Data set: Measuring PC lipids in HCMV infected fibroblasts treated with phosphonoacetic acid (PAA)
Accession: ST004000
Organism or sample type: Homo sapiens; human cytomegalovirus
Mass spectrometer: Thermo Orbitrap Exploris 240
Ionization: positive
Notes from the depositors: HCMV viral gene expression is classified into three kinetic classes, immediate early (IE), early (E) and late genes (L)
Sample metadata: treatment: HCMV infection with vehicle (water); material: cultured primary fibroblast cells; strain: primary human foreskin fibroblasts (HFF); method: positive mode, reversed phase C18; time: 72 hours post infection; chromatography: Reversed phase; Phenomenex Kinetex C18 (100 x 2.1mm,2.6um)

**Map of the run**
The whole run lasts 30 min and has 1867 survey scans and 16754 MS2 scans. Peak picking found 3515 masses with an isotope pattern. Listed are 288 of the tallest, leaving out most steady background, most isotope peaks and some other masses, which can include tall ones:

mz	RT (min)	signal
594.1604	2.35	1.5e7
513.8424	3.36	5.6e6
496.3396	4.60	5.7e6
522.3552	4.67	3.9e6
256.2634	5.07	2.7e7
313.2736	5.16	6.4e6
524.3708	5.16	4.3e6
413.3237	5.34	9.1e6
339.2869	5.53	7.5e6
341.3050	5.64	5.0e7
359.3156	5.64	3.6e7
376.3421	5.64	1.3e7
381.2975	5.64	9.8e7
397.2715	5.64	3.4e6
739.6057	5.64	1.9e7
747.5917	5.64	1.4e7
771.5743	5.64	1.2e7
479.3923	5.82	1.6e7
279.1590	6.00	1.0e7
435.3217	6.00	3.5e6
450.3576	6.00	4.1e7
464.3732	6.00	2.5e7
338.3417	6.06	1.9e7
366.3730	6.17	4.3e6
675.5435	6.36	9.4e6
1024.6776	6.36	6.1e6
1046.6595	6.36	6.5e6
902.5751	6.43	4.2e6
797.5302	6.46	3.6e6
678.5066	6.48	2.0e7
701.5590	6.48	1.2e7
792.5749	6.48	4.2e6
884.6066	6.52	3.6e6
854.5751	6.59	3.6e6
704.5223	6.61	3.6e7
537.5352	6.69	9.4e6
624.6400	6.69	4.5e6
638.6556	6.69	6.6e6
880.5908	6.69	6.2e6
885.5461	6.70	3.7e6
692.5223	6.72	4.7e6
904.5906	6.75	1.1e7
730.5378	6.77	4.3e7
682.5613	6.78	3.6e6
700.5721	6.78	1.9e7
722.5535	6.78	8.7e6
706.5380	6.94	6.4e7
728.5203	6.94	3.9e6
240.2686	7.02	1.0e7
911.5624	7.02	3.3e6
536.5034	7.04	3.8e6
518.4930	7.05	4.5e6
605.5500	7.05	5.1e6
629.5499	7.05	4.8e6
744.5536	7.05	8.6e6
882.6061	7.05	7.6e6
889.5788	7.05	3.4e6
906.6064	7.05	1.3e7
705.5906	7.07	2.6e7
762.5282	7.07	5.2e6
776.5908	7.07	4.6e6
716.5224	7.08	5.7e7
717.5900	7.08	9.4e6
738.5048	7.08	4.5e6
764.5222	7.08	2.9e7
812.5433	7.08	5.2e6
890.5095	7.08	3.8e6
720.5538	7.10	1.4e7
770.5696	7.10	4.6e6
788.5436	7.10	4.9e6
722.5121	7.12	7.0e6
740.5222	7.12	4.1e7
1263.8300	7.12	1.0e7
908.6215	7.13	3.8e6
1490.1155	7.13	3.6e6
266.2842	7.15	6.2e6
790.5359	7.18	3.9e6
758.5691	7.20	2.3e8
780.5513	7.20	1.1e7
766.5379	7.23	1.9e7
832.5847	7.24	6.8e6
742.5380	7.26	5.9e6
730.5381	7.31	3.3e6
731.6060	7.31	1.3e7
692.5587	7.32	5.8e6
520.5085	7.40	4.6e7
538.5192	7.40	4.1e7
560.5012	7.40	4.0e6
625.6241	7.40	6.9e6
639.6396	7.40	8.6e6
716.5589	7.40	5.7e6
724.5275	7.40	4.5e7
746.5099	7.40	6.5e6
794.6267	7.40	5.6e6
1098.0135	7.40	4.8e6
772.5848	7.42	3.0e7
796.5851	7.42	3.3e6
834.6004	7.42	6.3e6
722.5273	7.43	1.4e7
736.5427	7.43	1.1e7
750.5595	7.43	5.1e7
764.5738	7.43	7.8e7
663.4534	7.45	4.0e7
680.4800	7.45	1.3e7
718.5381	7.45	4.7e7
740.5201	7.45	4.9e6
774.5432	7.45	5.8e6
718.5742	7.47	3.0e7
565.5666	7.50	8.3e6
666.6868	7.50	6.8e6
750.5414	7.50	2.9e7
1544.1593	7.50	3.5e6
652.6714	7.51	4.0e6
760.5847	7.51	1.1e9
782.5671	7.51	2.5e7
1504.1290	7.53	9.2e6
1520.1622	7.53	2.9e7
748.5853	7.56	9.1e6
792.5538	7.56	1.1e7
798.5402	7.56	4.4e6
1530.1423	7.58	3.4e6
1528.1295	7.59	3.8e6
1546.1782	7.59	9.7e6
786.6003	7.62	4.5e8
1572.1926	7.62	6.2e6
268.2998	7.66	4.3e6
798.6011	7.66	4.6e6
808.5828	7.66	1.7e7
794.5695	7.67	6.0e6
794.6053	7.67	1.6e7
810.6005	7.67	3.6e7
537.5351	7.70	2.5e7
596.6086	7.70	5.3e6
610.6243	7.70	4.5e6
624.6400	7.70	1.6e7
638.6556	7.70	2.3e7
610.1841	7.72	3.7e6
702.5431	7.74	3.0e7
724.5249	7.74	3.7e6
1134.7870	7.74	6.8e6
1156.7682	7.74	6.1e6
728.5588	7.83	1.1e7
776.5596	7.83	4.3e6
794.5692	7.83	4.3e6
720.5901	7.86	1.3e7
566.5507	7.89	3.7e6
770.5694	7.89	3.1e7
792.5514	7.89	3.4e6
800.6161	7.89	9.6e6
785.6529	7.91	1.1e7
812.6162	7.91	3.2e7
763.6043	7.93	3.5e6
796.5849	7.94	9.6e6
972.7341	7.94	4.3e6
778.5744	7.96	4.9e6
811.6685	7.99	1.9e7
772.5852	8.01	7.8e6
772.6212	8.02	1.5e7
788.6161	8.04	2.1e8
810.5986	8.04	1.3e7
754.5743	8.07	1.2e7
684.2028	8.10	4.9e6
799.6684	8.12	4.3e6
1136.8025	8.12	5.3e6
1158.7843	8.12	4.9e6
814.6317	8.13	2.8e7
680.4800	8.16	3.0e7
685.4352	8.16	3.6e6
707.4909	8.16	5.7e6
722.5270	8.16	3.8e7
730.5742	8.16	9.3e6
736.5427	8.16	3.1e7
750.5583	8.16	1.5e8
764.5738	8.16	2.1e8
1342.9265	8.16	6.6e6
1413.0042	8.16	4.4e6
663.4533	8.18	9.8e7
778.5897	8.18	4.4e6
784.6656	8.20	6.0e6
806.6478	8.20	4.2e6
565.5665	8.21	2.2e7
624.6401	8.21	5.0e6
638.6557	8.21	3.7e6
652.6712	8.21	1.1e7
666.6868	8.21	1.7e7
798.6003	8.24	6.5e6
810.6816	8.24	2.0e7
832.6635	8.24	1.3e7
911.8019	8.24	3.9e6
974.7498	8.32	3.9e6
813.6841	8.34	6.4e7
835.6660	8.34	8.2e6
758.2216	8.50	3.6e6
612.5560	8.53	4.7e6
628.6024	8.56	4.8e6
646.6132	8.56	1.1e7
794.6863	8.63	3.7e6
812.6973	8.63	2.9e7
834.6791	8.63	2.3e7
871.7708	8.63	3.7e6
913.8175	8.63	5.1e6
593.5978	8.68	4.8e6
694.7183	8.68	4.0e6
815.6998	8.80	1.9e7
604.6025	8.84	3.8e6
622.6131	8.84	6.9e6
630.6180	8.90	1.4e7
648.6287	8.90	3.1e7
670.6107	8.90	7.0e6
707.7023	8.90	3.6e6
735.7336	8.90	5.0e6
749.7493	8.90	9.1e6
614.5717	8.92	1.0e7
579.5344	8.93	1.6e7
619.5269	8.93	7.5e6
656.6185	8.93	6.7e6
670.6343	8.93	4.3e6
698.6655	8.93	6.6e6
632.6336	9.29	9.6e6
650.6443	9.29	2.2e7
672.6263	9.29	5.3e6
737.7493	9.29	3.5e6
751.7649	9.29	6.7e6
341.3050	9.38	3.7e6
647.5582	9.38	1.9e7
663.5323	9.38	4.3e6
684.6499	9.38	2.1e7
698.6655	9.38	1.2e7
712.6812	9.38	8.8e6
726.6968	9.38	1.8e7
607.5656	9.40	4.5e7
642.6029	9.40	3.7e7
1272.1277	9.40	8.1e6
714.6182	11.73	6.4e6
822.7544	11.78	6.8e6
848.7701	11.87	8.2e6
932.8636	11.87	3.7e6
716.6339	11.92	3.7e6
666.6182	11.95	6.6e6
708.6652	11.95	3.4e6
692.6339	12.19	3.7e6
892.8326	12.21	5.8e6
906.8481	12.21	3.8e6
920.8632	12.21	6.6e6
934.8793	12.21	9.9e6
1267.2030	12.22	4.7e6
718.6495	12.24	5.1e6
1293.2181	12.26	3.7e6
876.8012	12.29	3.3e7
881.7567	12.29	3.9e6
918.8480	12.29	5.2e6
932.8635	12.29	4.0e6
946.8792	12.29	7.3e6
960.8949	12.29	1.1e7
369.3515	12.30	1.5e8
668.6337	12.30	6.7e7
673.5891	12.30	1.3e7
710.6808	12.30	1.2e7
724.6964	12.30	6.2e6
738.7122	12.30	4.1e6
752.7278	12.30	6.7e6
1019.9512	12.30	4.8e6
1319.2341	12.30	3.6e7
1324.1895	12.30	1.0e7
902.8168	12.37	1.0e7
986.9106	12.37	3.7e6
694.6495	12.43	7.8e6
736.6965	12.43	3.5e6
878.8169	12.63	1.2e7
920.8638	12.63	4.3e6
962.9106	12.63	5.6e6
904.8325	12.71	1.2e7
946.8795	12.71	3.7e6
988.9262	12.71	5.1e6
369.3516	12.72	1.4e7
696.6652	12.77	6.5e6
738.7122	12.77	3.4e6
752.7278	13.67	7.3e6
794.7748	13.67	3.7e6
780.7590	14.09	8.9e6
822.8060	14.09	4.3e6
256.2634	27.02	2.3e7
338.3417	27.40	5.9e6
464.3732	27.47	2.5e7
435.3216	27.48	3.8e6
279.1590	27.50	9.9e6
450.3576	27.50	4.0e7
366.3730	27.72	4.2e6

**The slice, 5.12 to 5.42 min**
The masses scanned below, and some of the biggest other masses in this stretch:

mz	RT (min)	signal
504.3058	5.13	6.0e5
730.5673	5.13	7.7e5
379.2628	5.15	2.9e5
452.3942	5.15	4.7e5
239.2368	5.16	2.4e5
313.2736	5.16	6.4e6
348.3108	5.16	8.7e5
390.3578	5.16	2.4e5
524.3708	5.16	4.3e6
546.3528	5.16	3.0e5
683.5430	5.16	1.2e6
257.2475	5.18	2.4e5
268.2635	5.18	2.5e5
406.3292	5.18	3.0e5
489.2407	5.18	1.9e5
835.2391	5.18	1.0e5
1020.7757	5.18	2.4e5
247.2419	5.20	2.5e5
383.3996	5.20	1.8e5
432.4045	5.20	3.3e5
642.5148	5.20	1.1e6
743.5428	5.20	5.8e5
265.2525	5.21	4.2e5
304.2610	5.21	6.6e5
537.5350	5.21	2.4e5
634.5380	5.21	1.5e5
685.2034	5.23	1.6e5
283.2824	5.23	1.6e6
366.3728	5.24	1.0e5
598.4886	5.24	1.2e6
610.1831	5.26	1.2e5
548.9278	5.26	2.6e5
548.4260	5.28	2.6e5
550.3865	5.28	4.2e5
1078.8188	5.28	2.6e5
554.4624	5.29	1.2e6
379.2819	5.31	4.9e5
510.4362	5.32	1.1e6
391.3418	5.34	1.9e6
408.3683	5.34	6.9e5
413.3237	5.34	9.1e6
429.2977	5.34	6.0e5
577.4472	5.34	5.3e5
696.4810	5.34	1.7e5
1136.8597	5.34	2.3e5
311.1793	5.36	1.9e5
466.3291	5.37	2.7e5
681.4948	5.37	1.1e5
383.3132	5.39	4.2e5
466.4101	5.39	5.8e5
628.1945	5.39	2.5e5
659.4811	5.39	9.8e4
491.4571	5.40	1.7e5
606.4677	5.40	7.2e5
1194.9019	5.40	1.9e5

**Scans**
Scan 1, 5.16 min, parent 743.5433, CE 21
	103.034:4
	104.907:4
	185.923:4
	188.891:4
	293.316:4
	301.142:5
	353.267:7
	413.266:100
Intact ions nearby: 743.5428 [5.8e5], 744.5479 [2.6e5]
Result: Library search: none. Tentative formulas, best first: C43H76NaO8+ 0.52. The first would be C43H76O8 as [M+Na]+. If C43H76NaO8+: fragments: 413.266 C24H38NaO4+, 353.267 C19H38NaO4+, 301.142 C16H22NaO4+.

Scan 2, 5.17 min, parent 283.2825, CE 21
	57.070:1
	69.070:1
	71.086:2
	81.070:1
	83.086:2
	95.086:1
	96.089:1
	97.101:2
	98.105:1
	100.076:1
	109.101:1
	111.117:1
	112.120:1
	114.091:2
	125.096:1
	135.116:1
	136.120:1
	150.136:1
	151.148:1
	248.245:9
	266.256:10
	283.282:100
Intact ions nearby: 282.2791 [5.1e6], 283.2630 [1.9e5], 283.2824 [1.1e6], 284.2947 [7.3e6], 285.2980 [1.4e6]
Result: Composition C18H36NO+; not identified further. The selected precursor is its M+1 isotope peak.

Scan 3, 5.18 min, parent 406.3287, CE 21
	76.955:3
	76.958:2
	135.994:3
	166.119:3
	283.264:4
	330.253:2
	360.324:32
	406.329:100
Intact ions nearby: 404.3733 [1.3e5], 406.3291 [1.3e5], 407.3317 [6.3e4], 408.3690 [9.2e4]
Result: Tentative composition C23H45NNaO3+. This scan alone may not settle the call.
Fragment ions:
166.119 C8H17NNaO+
283.264 C18H35O2+
360.324 C22H43NNaO+
406.329 C23H45NNaO3+ precursor

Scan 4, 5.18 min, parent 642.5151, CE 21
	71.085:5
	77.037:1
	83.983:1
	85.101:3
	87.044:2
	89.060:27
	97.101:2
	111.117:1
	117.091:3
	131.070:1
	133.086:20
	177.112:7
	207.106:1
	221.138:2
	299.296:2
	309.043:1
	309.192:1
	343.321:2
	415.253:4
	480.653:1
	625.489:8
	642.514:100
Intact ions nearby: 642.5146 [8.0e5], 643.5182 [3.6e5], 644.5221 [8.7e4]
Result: Level 3: related to the [M+NH4]+ ion of Polidocanol, CCCCCCCCCCCCOCCOCCOCCOCCOCCOCCOCCOCCOCCO, with +C3H6 (+42.0470 Da). (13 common, 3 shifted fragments) Ion C33H72NO10+, neutral C33H68O10. Suggests C3H6 more (longer chain). The link is tentative.
Fragment ions:
71.085 C5H11+
85.101 C6H13+
87.044 C4H7O2+
89.060 C4H9O2+
97.101 C7H13+
111.117 C8H15+
117.091 C6H13O2+
131.070 C6H11O3+
133.086 C6H13O3+
177.112 C8H17O4+
221.138 C10H21O5+
309.192 C14H29O7+
343.321 C21H43O3+
415.253 C18H39O10+
625.489 C33H69O10+
642.514 C33H72NO10+ precursor

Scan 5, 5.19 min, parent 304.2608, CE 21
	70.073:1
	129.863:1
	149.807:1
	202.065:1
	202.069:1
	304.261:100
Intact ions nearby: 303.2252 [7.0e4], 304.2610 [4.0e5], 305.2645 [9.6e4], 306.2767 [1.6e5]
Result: Composition C18H35NNaO+; not identified further. This ion alone may not settle the call.

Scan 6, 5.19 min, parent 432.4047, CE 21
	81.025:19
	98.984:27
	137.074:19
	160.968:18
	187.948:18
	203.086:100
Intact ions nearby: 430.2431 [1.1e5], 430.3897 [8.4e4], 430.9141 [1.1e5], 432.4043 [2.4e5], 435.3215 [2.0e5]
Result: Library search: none. Tentative formulas, best first: C25H54NO4+ 0.19.

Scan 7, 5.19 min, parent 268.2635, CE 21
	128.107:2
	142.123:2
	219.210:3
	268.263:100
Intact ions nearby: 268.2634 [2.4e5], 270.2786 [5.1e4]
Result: Ion C17H34NO+, likely [M+H]+ of C17H33NO; structure open.
Fragment ions:
128.107 C7H14NO+
142.123 C8H16NO+
219.210 C16H27+
268.263 C17H34NO+ precursor

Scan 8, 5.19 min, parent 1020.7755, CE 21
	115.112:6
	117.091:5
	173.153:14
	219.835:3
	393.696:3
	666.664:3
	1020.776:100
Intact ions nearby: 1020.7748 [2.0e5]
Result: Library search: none. No formula scored well.

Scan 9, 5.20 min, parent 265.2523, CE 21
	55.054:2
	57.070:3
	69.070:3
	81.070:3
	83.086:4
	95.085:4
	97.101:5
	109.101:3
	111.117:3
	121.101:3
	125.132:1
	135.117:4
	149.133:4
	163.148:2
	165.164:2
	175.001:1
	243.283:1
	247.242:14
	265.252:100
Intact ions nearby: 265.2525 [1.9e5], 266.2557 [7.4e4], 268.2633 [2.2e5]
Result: Composition C18H33O+; not identified further. Class: Fatty Acyls.
Fragment ions:
55.054 C4H7+
57.070 C4H9+
69.070 C5H9+
81.070 C6H9+
83.086 C6H11+
95.085 C7H11+
97.101 C7H13+
109.101 C8H13+
111.117 C8H15+
121.101 C9H13+
125.132 C9H17+
135.117 C10H15+
149.133 C11H17+
163.148 C12H19+
165.164 C12H21+
247.242 C18H31+
265.252 C18H33O+ precursor

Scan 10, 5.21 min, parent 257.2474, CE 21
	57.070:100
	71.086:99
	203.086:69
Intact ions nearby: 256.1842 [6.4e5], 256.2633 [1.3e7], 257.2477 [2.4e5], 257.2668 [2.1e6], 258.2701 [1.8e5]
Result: Ion C16H33O2+, likely [M+H]+ of C16H32O2; structure open. The spectrum may be mixed.
Fragment ions:
57.070 C4H9+
71.086 C5H11+
Chance of each structure for C16H32O2 [M+H]+:
Butyl laurate, CCCCCCCCCCCC(=O)OCCCC: 0.37
Methyl pentadecanoate, CCCCCCCCCCCCCCC(=O)OC: 0.10
Palmitic acid, CCCCCCCCCCCCCCCC(=O)O: 0.06
none of these: 0.47

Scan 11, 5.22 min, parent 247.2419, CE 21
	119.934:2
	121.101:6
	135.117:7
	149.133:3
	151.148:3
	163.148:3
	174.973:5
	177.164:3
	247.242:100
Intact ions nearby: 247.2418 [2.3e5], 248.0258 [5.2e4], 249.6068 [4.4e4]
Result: Elutes with scan 9, which has this ion among its fragments, so it may be a piece formed before the scan. Without that clue: Composition C18H31+; not identified further.
Fragment ions:
121.101 C9H13+
135.117 C10H15+
149.133 C11H17+
151.148 C11H19+
163.148 C12H19+
177.164 C13H21+
247.242 C18H31+ precursor

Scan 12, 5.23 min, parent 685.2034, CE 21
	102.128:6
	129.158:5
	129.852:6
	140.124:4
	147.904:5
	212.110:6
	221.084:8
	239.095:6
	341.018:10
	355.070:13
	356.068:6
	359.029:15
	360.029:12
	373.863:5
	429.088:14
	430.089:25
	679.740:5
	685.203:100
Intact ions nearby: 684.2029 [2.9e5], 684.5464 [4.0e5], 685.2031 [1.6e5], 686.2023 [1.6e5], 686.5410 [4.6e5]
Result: Reads as siloxane background ion. The spectrum may be mixed.

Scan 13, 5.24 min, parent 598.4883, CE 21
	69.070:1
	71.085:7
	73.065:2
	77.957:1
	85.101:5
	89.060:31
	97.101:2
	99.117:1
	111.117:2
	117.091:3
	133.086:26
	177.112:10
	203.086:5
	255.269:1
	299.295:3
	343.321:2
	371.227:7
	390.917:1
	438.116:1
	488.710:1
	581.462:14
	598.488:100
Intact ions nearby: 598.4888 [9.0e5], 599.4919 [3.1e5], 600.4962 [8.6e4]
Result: Tentatively CCCCCCCCCCCCCCCOCCOCCOCCOCCOCCOCCOCCOCCO or a related isomer (C31H64O9, [M+NH4]+). Class: Organooxygen compounds.
Fragment ions:
71.085 C5H11+
73.065 C4H9O+
85.101 C6H13+
97.101 C7H13+
111.117 C8H15+
117.091 C6H13O2+
255.269 C17H35O+
299.295 C19H39O2+
371.227 C16H35O9+
581.462 C31H65O9+
598.488 C31H68NO9+ precursor

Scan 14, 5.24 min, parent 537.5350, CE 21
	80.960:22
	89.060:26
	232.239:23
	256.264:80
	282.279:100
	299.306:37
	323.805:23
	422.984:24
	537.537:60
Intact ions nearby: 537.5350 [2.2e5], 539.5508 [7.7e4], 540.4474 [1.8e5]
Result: Tentative composition C34H69N2O2+.
Fragment ions:
256.264 C16H34NO+
282.279 C18H36NO+
299.306 C18H39N2O+
537.537 C34H69N2O2+ precursor
Chance of each structure for C34H68N2O2 [M+H]+:
N-[2-(hexadecanoylamino)ethyl]hexadecanamide, CCCCCCCCCCCCCCCC(=O)NCCNC(=O)CCCCCCCCCCCCCCC: 0.46
18-(hexadecanoylamino)octadecanamide, CCCCCCCCCCCCCCCC(=O)NCCCCCCCCCCCCCCCCCC(N)=O: 0.04
none of these: 0.50

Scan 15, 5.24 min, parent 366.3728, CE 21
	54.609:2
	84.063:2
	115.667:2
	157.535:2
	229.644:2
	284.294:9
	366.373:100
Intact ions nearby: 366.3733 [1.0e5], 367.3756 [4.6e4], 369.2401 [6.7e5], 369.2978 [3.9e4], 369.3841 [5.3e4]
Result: Tentative composition C24H48NO+. This scan alone may not settle the call.

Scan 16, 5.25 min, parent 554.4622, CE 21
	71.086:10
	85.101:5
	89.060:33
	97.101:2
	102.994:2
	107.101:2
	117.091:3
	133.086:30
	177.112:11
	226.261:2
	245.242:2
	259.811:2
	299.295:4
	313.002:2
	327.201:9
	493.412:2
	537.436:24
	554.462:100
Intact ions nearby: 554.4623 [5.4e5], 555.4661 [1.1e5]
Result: Tentatively CCCCCCCCCCCCCCCOCCOCCOCCOCCOCCOCCOCCO or a related isomer (C29H60O8, [M+NH4]+).
Fragment ions:
71.086 C5H11+
85.101 C6H13+
97.101 C7H13+
117.091 C6H13O2+
299.295 C19H39O2+
327.201 C14H31O8+
537.436 C29H61O8+
554.462 C29H64NO8+ precursor

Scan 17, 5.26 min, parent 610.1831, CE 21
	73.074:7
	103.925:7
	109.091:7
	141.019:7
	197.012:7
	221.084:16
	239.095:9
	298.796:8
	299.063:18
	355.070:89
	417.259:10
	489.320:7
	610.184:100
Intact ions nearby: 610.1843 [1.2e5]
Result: Reads as siloxane background ion. This scan alone may not settle the call.

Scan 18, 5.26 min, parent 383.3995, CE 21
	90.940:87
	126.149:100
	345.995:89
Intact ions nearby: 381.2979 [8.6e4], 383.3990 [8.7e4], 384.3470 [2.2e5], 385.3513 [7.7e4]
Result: Tentative composition C24H51N2O+. This ion alone may not settle the call. Some main peaks are unassigned, so the spectrum may be mixed.

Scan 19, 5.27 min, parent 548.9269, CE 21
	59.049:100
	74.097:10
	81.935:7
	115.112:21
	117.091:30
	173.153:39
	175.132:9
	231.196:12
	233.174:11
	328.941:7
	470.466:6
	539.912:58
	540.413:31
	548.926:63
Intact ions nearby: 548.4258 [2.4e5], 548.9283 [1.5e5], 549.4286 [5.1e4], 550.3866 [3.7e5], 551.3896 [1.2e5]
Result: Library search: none. No formula scored well. The spectrum may be mixed.

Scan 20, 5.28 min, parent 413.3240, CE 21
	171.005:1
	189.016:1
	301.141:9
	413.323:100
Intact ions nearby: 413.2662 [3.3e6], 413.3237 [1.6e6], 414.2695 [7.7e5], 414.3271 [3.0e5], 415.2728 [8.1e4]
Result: Tentative composition C22H46NaO5+. This ion alone may not settle the call. The spectrum may be mixed.

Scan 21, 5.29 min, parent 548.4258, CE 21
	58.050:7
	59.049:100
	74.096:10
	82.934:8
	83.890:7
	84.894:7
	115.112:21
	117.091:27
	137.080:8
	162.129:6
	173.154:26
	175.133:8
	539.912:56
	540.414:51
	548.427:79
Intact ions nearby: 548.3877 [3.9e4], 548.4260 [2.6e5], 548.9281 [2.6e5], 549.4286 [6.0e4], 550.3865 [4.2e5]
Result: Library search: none. No formula scored well. The spectrum may be mixed.

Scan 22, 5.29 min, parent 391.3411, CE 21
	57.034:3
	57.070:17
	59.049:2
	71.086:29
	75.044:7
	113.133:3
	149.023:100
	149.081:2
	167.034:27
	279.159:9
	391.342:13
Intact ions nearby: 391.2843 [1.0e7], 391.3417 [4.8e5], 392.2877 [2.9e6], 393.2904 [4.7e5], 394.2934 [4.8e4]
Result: Appears at about the same time as scan 20, and together they fit one molecule, C22H46O5, as [M+Na]+ there and [M+H]+ here. That would make the ion C22H47O5+.

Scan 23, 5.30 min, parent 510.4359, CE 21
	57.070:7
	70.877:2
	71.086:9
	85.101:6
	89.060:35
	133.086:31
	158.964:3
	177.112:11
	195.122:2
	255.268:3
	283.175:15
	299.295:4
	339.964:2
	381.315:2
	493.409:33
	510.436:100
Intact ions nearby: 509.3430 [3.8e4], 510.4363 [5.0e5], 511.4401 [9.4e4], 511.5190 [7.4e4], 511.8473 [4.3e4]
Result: Tentatively CCCCCCCCCCCCCCCOCCOCCOCCOCCOCCOCCO or a related isomer (C27H56O7, [M+NH4]+).
Fragment ions:
57.070 C4H9+
71.086 C5H11+
85.101 C6H13+
195.122 C8H19O5+
255.268 C17H35O+
283.175 C12H27O7+
493.409 C27H57O7+
510.436 C27H60NO7+ precursor

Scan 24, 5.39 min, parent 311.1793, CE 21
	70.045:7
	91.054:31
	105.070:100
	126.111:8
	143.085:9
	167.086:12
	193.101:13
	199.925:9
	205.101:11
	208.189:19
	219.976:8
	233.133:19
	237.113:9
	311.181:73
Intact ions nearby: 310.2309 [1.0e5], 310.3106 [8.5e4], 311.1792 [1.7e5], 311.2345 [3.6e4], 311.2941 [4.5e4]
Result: The ion is best explained as C24H23+.
Fragment ions:
91.054 C7H7+
105.070 C8H9+
143.085 C11H11+
167.086 C13H11+
193.101 C15H13+
205.101 C16H13+
233.133 C18H17+
311.181 C24H23+ precursor

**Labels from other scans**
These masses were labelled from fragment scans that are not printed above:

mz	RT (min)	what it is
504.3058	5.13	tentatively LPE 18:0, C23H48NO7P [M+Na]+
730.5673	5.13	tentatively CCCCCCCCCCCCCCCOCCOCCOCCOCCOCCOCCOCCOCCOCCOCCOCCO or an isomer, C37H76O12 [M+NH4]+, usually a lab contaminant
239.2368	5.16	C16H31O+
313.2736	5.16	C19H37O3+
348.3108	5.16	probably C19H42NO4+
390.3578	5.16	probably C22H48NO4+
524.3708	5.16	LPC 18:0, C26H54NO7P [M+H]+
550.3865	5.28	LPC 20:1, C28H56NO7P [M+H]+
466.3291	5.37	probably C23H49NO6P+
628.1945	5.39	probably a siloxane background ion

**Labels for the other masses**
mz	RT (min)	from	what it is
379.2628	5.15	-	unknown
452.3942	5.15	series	likely a PEG-type polymer or detergent, in a series 44.026 Da apart in neutral mass
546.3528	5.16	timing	probably [M+Na]+ of the molecule that gives 524.3708 (LPC 18:0)
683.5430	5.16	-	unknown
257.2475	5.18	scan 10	probably C16H32O2 [M+H]+ (the spectrum may be mixed)
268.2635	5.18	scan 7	probably C17H33NO [M+H]+
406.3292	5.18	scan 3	tentatively C23H45NNaO3+
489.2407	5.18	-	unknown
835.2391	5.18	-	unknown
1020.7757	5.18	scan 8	unknown
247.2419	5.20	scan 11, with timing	C18H31+, probably an in-source fragment of the molecule that gives 265.2525 (C18H33O+)
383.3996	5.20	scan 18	tentatively C24H51N2O+ (the spectrum may be mixed)
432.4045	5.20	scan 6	unknown
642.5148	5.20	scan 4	probably C33H68O10 [M+NH4]+, in a PEG-type series, so probably a contaminant
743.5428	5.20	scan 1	unknown
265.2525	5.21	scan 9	C18H33O+
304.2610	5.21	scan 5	probably C18H35NNaO+
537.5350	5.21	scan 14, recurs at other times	tentatively C34H69N2O2+ (perhaps background, or a peak's tail)
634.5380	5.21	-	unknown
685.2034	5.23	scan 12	probably a siloxane background ion
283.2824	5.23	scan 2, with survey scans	probably an isotope peak of 282.2791
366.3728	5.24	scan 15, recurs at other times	tentatively C24H48NO+ (perhaps background, or a peak's tail)
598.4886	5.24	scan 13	tentatively CCCCCCCCCCCCCCCOCCOCCOCCOCCOCCOCCOCCOCCO or an isomer, C31H64O9 [M+NH4]+, usually a lab contaminant
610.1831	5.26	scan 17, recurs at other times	probably a siloxane background ion (perhaps background, or a peak's tail)
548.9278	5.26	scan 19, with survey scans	probably an isotope peak of 548.4260
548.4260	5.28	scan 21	unknown
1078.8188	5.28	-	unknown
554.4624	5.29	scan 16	tentatively CCCCCCCCCCCCCCCOCCOCCOCCOCCOCCOCCOCCO or an isomer, C29H60O8 [M+NH4]+, usually a lab contaminant
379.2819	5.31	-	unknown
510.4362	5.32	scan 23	tentatively CCCCCCCCCCCCCCCOCCOCCOCCOCCOCCOCCO or an isomer, C27H56O7 [M+NH4]+, usually a lab contaminant
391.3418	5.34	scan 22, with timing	probably [M+H]+ of the molecule that gives 413.3237 (tentatively C22H46O5)
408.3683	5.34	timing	probably [M+NH4]+ of the molecule that gives 413.3237 (tentatively C22H46O5)
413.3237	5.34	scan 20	tentatively C22H46NaO5+ (the spectrum may be mixed), which with 391.3418, 408.3683 and 429.2977 fits [M+Na]+ of C22H46O5
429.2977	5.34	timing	probably [M+K]+ of the molecule that gives 413.3237 (tentatively C22H46O5)
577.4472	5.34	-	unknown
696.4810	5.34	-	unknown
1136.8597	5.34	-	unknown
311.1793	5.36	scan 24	C24H23+
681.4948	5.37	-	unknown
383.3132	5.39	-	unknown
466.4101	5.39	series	likely a PEG-type polymer or detergent, in a series 44.026 Da apart in neutral mass
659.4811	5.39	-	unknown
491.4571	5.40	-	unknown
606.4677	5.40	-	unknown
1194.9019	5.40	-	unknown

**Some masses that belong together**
- At 5.16 min, 2 masses probably come from one molecule, LPC 18:0 (C26H54NO7P): 524.3708 [M+H]+ and 546.3528 [M+Na]+.
- At 5.34 min, 4 masses probably come from one molecule, C22H46O5: 413.3237 [M+Na]+, 391.3418 [M+H]+, 408.3683 [M+NH4]+ and 429.2977 [M+K]+.